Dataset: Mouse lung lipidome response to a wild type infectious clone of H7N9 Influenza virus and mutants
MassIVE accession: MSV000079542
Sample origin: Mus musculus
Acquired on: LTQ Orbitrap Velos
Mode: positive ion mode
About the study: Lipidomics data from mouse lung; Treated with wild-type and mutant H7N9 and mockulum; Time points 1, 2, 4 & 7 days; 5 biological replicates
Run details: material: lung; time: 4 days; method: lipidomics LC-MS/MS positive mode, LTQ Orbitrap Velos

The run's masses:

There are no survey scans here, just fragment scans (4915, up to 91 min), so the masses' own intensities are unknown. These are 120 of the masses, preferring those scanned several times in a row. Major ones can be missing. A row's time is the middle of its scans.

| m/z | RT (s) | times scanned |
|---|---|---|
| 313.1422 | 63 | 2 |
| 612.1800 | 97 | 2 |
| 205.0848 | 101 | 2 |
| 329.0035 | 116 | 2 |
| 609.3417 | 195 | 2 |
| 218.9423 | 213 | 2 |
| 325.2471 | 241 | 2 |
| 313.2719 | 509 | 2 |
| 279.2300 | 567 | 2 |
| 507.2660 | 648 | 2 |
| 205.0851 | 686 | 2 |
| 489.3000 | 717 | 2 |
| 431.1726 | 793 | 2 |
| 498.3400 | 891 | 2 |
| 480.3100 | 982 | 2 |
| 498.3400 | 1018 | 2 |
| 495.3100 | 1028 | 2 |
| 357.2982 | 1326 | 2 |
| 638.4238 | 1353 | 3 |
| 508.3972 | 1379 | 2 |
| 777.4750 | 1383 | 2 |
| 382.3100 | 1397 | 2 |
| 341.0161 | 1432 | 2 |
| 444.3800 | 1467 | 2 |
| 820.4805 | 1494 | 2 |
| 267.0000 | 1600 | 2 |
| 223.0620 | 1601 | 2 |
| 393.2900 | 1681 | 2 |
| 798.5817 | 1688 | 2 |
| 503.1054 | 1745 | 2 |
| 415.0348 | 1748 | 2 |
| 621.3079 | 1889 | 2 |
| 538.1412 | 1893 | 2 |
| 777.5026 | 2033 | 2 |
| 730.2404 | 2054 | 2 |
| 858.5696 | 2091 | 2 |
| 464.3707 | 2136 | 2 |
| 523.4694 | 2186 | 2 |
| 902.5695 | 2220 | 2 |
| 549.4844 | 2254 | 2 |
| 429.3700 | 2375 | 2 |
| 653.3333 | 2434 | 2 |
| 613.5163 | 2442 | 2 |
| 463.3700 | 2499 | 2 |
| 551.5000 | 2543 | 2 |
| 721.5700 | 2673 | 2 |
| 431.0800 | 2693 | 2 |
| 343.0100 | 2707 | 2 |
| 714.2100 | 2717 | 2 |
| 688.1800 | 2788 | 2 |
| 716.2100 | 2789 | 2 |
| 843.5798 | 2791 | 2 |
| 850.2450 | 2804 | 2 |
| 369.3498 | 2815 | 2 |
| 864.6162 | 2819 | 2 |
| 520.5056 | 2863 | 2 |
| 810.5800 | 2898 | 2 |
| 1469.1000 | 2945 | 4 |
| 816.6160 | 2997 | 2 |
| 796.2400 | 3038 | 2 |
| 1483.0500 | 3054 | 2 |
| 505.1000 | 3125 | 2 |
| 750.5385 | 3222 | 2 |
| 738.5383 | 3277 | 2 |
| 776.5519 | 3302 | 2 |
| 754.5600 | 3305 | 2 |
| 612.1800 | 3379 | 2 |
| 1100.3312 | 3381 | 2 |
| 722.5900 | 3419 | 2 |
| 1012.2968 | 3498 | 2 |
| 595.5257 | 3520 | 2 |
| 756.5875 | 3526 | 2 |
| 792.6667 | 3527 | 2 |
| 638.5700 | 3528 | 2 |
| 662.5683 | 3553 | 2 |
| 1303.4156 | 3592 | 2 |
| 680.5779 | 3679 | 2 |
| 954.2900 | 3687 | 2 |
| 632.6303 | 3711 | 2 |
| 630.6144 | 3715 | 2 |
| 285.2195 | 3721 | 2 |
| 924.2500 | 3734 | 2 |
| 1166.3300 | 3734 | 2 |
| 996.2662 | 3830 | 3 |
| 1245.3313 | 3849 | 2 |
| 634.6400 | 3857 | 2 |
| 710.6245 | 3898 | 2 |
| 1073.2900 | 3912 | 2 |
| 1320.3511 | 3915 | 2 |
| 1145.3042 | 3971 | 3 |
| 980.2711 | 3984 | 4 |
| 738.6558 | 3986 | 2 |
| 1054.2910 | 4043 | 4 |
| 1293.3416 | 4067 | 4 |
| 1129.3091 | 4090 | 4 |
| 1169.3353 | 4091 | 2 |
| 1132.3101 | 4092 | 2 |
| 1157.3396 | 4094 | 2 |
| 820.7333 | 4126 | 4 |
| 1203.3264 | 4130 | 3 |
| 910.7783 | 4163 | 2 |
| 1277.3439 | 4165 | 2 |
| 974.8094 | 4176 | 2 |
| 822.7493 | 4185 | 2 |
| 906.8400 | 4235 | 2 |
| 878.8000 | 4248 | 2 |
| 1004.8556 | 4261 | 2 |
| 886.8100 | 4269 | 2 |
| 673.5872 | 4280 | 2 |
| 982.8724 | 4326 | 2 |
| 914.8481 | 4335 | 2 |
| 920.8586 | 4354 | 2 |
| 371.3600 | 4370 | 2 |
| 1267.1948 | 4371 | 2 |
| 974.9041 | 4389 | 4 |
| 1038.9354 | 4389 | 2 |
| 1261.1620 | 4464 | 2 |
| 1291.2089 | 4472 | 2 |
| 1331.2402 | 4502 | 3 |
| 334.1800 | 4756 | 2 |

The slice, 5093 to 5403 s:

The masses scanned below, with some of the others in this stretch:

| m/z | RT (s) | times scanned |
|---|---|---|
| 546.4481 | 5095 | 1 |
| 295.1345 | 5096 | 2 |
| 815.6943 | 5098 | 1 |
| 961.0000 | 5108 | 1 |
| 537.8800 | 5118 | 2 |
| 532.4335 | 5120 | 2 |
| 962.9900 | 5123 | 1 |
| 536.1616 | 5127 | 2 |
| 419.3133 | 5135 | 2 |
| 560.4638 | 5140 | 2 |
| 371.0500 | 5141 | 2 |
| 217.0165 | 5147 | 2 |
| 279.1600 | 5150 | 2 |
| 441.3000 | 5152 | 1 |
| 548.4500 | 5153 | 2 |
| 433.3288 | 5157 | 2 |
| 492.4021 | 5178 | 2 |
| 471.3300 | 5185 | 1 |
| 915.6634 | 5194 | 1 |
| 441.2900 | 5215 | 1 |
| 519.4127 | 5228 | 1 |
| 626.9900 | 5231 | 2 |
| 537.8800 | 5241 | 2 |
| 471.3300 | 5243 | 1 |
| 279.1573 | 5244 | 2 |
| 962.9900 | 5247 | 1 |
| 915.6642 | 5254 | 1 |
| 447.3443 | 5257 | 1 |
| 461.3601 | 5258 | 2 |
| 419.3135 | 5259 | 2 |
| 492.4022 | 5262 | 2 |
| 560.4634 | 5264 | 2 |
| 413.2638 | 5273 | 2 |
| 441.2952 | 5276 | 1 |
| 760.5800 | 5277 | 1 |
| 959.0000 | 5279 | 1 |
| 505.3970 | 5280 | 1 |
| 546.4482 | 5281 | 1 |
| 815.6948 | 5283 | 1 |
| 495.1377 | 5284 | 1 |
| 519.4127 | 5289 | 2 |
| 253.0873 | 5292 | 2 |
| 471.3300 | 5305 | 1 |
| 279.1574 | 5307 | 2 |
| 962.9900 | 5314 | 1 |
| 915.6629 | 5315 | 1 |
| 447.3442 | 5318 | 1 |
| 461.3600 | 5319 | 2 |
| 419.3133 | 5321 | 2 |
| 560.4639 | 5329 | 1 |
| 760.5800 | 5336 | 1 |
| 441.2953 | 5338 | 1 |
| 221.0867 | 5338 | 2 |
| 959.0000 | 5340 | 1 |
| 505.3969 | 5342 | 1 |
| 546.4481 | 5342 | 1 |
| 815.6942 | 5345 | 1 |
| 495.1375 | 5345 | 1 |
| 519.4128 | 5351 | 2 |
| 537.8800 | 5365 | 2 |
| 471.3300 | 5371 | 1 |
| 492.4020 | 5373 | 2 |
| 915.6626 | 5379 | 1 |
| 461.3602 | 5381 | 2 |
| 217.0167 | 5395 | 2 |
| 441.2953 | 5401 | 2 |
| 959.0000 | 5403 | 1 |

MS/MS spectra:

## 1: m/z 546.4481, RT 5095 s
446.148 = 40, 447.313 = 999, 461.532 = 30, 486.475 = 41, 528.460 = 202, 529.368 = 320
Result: Tentative composition C34H60NO4+. This scan alone may not settle the call. Much of the strong signal is not assigned to this ion.

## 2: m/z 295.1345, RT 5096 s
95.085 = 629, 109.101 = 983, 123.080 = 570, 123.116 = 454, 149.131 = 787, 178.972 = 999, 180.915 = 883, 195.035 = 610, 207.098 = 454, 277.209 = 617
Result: Low-mass fragments fit 149.131 C11H17+, 123.116 C9H15+, 109.101 C8H13+, 95.085 C7H11+.

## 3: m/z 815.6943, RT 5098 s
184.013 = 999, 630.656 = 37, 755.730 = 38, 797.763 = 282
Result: A weak lead: SM 42:1;O2, C47H95N2O6P, [M+H]+. Estimated probability 0.63.

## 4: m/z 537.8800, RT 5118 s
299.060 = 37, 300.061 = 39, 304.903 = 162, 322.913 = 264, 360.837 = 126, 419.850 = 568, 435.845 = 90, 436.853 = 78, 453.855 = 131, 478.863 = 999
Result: Likely inorganic or metal-containing ion. Estimated probability 0.80.

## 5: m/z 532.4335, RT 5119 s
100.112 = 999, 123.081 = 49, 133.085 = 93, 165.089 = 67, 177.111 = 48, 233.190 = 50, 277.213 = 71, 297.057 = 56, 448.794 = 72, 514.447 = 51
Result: Tentative composition C33H58NO4+. This scan alone may not settle the call. Estimated probability 0.71.
Peak formulas, by exact mass: m/z 100.112 C6H14N+ | m/z 123.081 C8H11O+ | m/z 233.190 C16H25O+

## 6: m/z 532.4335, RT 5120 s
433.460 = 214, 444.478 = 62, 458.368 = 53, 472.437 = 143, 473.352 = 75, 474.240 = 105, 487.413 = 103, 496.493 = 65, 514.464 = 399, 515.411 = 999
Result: Tentative composition C33H58NO4+. This scan alone may not settle the call.

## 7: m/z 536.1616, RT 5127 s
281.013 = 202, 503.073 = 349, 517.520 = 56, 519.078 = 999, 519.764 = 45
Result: Likely siloxane background ion. This scan alone may not settle the call. Estimated probability 0.93.

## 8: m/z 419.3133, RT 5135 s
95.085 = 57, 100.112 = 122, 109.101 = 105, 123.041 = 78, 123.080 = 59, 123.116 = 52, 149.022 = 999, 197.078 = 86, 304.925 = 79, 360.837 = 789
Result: Tentatively Diisononyl phthalate, CC(C)CCCCCCOC(=O)c1ccccc1C(=O)OCCCCCCC(C)C or a related isomer (C26H42O4, [M+H]+). Estimated probability 0.56.
Peak formulas, by exact mass: m/z 95.085 C7H11+ | m/z 109.101 C8H13+ | m/z 123.080 C8H11O+ | m/z 123.116 C9H15+ | m/z 149.022 C8H5O3+
Structure candidates for C26H42O4 [M+H]+, most likely first: 0.50 Diisononyl phthalate, CC(C)CCCCCCOC(=O)c1ccccc1C(=O)OCCCCCCC(C)C | 0.50 other

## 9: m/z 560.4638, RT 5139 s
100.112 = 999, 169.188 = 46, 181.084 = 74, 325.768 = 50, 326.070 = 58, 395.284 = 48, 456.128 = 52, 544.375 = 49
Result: Tentative composition C35H62NO4+. Estimated probability 0.72.
Peak formulas, by exact mass: m/z 100.112 C6H14N+

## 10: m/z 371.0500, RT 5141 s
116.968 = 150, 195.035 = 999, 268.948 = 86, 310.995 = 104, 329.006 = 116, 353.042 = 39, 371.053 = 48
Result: Candidate ion formulas, none certain: C15H16FN2O4S2+ 0.33.

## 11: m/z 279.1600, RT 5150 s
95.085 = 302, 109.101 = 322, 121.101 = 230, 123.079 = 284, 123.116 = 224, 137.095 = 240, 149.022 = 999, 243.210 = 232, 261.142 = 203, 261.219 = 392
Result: Low-mass fragments fit 123.116 C9H15+, 121.101 C9H13+, 109.101 C8H13+, 95.085 C7H11+.

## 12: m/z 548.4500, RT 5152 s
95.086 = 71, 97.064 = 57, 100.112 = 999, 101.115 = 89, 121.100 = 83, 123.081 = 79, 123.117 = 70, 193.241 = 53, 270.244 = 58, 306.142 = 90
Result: Low-mass fragments fit 123.081 C8H11O+, 121.100 C9H13+, 100.112 C6H14N+, 95.086 C7H11+.

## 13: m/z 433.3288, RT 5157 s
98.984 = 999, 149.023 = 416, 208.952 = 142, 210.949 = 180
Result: Tentative composition C27H45O4+. Another ion of the same compound would help confirm this. Much of the strong signal is not assigned to this ion.

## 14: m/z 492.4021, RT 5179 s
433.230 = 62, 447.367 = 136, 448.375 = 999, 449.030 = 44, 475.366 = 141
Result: Candidate ion formulas, none certain: C30H54NO4+ 0.78. The first would be C30H53NO4 as [M+H]+.

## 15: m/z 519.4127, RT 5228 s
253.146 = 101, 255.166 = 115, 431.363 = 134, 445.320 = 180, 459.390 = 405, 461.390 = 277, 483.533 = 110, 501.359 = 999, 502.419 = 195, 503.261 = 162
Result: Tentative composition C31H55N2O4+. This scan alone may not settle the call.

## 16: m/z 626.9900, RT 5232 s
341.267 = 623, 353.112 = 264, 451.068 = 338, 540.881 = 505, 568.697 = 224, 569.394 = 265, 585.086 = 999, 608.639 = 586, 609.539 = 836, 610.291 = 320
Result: Likely inorganic or metal-containing ion. This scan alone may not settle the call. Estimated probability 0.78.

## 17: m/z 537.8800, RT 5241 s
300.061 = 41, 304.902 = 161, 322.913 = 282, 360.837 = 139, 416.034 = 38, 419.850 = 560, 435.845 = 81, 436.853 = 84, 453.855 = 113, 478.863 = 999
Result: Likely inorganic or metal-containing ion. Estimated probability 0.80.

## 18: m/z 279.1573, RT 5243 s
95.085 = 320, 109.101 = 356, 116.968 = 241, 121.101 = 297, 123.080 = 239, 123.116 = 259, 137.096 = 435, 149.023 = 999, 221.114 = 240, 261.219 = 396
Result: C16H23O4+; most likely C16H22O4 as [M+H]+. No structure assigned. Estimated probability 0.86. Class: Benzene and substituted derivatives.
Peak formulas, by exact mass: m/z 95.085 C7H11+ | m/z 109.101 C8H13+ | m/z 121.101 C9H13+ | m/z 123.080 C8H11O+ | m/z 123.116 C9H15+ | m/z 137.096 C9H13O+ | m/z 149.023 C8H5O3+
Structure candidates for C16H22O4 [M+H]+, most likely first: 0.26 Dibutyl phthalate, CCCCOC(=O)c1ccccc1C(=O)OCCCC | 0.09 MEHP, CCCCC(CC)COC(=O)c1ccccc1C(=O)O | 0.08 Diisobutyl phthalate, CC(C)COC(=O)c1ccccc1C(=O)OCC(C)C | 0.04 Octyl hydrogen phthalate, CCCCCCCCOC(=O)c1ccccc1C(=O)O | 0.53 other

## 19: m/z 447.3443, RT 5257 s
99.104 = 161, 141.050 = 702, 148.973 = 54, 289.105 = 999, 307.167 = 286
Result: Tentative composition C28H47O4+. This scan alone may not settle the call. Much of the strong signal is not assigned to this ion.

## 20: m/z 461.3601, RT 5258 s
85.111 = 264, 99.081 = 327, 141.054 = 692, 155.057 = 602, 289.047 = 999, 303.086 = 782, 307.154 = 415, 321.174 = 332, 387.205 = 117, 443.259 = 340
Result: Composition C29H49O4+; not identified further. This scan alone may not settle the call. Much of the strong signal is not assigned to this ion.

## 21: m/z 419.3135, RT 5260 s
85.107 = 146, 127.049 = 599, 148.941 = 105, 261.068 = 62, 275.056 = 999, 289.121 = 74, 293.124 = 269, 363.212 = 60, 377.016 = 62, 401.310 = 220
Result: Composition C26H43O4+; not identified further. This scan alone may not settle the call. Much of the strong signal is not assigned to this ion.

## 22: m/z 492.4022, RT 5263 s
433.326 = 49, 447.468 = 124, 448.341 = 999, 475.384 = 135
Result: Tentative composition C30H54NO4+. This scan alone may not settle the call. Estimated probability 0.76.
Peak formulas, by exact mass: m/z 448.341 C27H46NO4+ loss of C3H8

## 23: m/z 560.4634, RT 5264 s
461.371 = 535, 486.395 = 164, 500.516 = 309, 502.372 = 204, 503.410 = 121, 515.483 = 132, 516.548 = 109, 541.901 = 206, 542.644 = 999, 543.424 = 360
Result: Tentative composition C35H62NO4+. This scan alone may not settle the call. Much of the strong signal is not assigned to this ion.

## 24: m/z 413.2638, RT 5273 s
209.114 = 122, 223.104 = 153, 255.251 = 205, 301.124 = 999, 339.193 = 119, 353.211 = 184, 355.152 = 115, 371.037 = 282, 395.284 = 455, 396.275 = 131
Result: Tentative composition C24H38NaO4+.

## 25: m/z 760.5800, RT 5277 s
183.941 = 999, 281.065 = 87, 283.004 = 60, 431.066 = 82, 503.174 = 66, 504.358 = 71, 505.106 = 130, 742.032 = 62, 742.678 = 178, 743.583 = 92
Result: Composition C42H83NO8P+; not identified further.

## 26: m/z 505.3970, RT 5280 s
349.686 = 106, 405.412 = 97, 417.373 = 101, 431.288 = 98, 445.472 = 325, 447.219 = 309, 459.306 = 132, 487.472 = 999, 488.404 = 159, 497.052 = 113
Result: Tentative composition C30H53N2O4+. This scan alone may not settle the call. Much of the strong signal is not assigned to this ion.

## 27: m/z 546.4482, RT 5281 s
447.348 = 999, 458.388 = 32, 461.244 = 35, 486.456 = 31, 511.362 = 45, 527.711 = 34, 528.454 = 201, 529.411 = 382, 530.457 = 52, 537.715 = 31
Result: Tentative composition C34H60NO4+.

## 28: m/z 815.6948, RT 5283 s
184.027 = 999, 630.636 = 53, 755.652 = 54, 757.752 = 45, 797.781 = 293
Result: A weak lead: SM 42:1;O2, C47H95N2O6P, [M+H]+. This scan alone may not settle the call. Estimated probability 0.56.

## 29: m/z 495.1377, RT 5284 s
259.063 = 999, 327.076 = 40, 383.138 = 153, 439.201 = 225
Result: Candidate ion formulas, none certain: C20H28N2NaO9S+ 0.12.

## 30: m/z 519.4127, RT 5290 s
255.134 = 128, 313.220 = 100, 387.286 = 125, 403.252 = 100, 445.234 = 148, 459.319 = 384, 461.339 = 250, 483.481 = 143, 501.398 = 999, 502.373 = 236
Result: Tentative composition C31H55N2O4+.

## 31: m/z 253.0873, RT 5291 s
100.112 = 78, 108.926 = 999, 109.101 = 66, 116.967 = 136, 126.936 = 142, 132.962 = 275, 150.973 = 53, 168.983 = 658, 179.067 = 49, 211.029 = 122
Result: Low-mass fragments fit 109.101 C8H13+.

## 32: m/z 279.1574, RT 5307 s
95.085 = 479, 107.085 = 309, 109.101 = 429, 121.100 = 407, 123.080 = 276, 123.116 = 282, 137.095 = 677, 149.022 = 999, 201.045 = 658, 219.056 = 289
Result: Composition C16H23O4+; not identified further. This scan alone may not settle the call. Estimated probability 0.98.
Peak formulas, by exact mass: m/z 95.085 C7H11+ | m/z 107.085 C8H11+ | m/z 109.101 C8H13+ | m/z 121.100 C9H13+ | m/z 123.080 C8H11O+ | m/z 123.116 C9H15+ | m/z 137.095 C9H13O+ | m/z 149.022 C8H5O3+

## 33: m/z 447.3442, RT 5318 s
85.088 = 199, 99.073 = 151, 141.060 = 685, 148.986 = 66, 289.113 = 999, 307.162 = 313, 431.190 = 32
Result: Tentative composition C28H47O4+. This scan alone may not settle the call. Much of the strong signal is not assigned to this ion.

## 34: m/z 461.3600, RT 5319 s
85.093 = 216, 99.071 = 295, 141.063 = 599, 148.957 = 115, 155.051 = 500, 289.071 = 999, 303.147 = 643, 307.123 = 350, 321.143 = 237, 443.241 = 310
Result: Composition C29H49O4+; not identified further. This scan alone may not settle the call. Much of the strong signal is not assigned to this ion.

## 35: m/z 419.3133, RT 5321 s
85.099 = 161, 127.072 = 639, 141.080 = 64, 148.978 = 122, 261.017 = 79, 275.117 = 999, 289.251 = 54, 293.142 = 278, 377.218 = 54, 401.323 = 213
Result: Tentative composition C26H43O4+. This scan alone may not settle the call. Much of the strong signal is not assigned to this ion.

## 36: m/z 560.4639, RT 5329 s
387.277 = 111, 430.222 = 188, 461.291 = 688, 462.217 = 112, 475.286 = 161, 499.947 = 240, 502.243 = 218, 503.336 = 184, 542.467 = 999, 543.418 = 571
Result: Tentative composition C35H62NO4+. This scan alone may not settle the call. Much of the strong signal is not assigned to this ion.

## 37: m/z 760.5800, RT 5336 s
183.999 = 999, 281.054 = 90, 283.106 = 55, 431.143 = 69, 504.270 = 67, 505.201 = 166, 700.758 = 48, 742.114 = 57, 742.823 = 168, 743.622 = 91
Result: A weak lead: PC 34:1, C42H82NO8P, [M+H]+. Estimated probability 0.58.
Peak formulas, by exact mass: m/z 183.999 C3H7NO6P+

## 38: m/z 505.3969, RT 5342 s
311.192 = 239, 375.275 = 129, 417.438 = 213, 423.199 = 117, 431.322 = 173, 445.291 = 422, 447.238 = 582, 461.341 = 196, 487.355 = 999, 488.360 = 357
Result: Tentative composition C30H53N2O4+. This scan alone may not settle the call. Much of the strong signal is not assigned to this ion.

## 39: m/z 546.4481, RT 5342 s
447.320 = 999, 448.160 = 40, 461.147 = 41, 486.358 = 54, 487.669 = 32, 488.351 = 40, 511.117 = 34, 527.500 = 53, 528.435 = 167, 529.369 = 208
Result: Tentative composition C34H60NO4+. This scan alone may not settle the call. Much of the strong signal is not assigned to this ion.

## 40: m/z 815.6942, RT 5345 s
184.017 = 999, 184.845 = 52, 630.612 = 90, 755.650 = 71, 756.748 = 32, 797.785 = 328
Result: Tentative composition C47H96N2O6P+.

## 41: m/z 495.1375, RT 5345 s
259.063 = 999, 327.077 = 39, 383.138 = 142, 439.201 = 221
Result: Candidate ion formulas, none certain: C20H28N2NaO9S+ 0.11.

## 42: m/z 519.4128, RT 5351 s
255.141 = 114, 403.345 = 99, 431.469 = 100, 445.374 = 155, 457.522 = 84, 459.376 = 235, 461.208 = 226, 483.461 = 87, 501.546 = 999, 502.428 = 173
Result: Tentative composition C31H55N2O4+. This scan alone may not settle the call. Much of the strong signal is not assigned to this ion.

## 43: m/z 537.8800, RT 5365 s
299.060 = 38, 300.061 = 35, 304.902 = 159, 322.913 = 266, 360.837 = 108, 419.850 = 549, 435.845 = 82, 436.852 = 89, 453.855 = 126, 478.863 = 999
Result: Likely inorganic or metal-containing ion. Estimated probability 0.80.

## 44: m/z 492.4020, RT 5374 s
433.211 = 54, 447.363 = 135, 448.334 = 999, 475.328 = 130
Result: Tentative composition C30H54NO4+. This scan alone may not settle the call. Much of the strong signal is not assigned to this ion.

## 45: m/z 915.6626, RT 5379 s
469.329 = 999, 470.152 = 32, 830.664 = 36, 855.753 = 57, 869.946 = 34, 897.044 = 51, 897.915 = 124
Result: Tentative composition C56H92NaO8+. Estimated probability 0.58.

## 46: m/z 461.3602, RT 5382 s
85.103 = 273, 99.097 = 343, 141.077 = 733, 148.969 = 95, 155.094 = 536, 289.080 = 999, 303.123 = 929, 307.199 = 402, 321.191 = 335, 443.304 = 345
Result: Tentative composition C29H49O4+. This scan alone may not settle the call. Much of the strong signal is not assigned to this ion.

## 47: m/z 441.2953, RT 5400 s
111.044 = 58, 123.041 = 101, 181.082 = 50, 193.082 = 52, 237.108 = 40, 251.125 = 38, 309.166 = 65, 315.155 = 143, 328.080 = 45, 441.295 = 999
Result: Tentative composition C26H42NaO4+. Estimated probability 0.84.
Peak formulas, by exact mass: m/z 111.044 C6H7O2+ | m/z 123.041 C5H8NaO2+ | m/z 181.082 C8H14NaO3+ | m/z 193.082 C9H14NaO3+ | m/z 237.108 C11H18NaO4+ | m/z 251.125 C12H20NaO4+ | m/z 315.155 C17H24NaO4+ | m/z 441.295 C26H42NaO4+ precursor
Structure candidates for C26H42O4 [M+Na]+, most likely first: 0.38 Diisononyl phthalate, CC(C)CCCCCCOC(=O)c1ccccc1C(=O)OCCCCCCC(C)C | 0.06 Bis(3,5,5-trimethylhexyl) phthalate, CC(CCOC(=O)c1ccccc1C(=O)OCCC(C)CC(C)(C)C)CC(C)(C)C | 0.56 other

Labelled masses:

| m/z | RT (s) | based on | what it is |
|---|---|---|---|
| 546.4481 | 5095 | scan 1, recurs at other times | tentatively C34H60NO4+ (the spectrum may be mixed) (perhaps background, or a peak's tail) |
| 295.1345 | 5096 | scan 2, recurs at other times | unknown (perhaps background, or a peak's tail) |
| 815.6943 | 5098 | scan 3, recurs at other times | tentatively SM 42:1;O2, C47H95N2O6P [M+H]+ (perhaps background, or a peak's tail) |
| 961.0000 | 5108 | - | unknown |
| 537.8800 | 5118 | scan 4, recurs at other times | probably an inorganic or metal-containing ion (perhaps background, or a peak's tail) |
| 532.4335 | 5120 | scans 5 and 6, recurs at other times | tentatively C33H58NO4+ (perhaps background, or a peak's tail) |
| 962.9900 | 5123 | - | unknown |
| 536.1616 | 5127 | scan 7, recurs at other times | probably a siloxane background ion (perhaps background, or a peak's tail) |
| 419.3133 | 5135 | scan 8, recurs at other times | tentatively Diisononyl phthalate or an isomer, C26H42O4 [M+H]+, usually a lab contaminant (perhaps background, or a peak's tail) |
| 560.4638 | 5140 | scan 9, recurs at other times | tentatively C35H62NO4+ (perhaps background, or a peak's tail) |
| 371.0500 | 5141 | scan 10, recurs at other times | unknown (perhaps background, or a peak's tail) |
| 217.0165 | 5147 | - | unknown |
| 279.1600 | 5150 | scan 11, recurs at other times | unknown (perhaps background, or a peak's tail) |
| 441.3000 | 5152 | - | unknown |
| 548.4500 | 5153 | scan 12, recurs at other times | unknown (perhaps background, or a peak's tail) |
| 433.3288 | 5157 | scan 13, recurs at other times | tentatively C27H45O4+ (the spectrum may be mixed) (perhaps background, or a peak's tail) |
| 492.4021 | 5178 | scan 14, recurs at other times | unknown (perhaps background, or a peak's tail) |
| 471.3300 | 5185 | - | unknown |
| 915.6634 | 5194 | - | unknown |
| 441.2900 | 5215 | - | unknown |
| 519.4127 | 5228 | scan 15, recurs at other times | tentatively C31H55N2O4+ (perhaps background, or a peak's tail) |
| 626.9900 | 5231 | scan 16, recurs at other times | probably an inorganic or metal-containing ion (perhaps background, or a peak's tail) |
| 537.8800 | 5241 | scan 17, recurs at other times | probably an inorganic or metal-containing ion (perhaps background, or a peak's tail) |
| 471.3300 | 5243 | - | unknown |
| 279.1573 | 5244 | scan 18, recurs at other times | probably C16H22O4 [M+H]+ (perhaps background, or a peak's tail) |
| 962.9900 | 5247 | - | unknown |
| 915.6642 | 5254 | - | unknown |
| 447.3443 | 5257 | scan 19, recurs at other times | tentatively C28H47O4+ (the spectrum may be mixed) (perhaps background, or a peak's tail) |
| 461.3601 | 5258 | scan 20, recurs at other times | probably C29H49O4+ (the spectrum may be mixed) (perhaps background, or a peak's tail) |
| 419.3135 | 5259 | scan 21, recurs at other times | probably C26H43O4+ (the spectrum may be mixed) (perhaps background, or a peak's tail) |
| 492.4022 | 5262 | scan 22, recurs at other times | tentatively C30H54NO4+ (perhaps background, or a peak's tail) |
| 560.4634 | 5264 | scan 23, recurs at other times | tentatively C35H62NO4+ (the spectrum may be mixed) (perhaps background, or a peak's tail) |
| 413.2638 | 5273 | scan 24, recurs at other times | tentatively C24H38NaO4+ (perhaps background, or a peak's tail) |
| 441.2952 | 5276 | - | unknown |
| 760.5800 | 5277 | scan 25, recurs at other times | probably C42H83NO8P+ (perhaps background, or a peak's tail) |
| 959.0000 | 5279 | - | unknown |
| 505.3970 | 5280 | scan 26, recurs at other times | tentatively C30H53N2O4+ (the spectrum may be mixed) (perhaps background, or a peak's tail) |
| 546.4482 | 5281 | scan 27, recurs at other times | tentatively C34H60NO4+ (perhaps background, or a peak's tail) |
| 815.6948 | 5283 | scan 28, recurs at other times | tentatively SM 42:1;O2, C47H95N2O6P [M+H]+ (perhaps background, or a peak's tail) |
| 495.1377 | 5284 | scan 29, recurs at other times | unknown (perhaps background, or a peak's tail) |
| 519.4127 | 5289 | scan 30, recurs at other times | tentatively C31H55N2O4+ (perhaps background, or a peak's tail) |
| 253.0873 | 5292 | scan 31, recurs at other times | unknown (perhaps background, or a peak's tail) |
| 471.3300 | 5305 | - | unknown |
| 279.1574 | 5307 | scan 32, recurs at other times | probably C16H23O4+ (perhaps background, or a peak's tail) |
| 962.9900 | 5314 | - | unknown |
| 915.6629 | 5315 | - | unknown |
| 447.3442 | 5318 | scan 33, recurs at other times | tentatively C28H47O4+ (the spectrum may be mixed) (perhaps background, or a peak's tail) |
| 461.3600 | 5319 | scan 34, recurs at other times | probably C29H49O4+ (the spectrum may be mixed) (perhaps background, or a peak's tail) |
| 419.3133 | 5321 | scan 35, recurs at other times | tentatively C26H43O4+ (the spectrum may be mixed) (perhaps background, or a peak's tail) |
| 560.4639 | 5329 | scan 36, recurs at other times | tentatively C35H62NO4+ (the spectrum may be mixed) (perhaps background, or a peak's tail) |
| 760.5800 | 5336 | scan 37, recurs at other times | tentatively PC 34:1, C42H82NO8P [M+H]+ (perhaps background, or a peak's tail) |
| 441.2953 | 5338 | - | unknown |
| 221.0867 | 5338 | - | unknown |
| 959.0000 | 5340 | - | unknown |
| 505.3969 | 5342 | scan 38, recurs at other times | tentatively C30H53N2O4+ (the spectrum may be mixed) (perhaps background, or a peak's tail) |
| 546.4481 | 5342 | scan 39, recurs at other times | tentatively C34H60NO4+ (the spectrum may be mixed) (perhaps background, or a peak's tail) |
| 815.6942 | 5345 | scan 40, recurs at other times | tentatively C47H96N2O6P+ (perhaps background, or a peak's tail) |
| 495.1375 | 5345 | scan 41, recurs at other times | unknown (perhaps background, or a peak's tail) |
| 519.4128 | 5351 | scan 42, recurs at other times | tentatively C31H55N2O4+ (the spectrum may be mixed) (perhaps background, or a peak's tail) |
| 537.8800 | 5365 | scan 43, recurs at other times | probably an inorganic or metal-containing ion (perhaps background, or a peak's tail) |
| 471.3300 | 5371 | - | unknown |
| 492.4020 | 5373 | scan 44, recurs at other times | tentatively C30H54NO4+ (the spectrum may be mixed) (perhaps background, or a peak's tail) |
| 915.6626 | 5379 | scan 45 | tentatively C56H92NaO8+ |
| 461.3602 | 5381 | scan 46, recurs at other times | tentatively C29H49O4+ (the spectrum may be mixed) (perhaps background, or a peak's tail) |
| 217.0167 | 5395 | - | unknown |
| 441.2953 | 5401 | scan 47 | tentatively C26H42NaO4+ |
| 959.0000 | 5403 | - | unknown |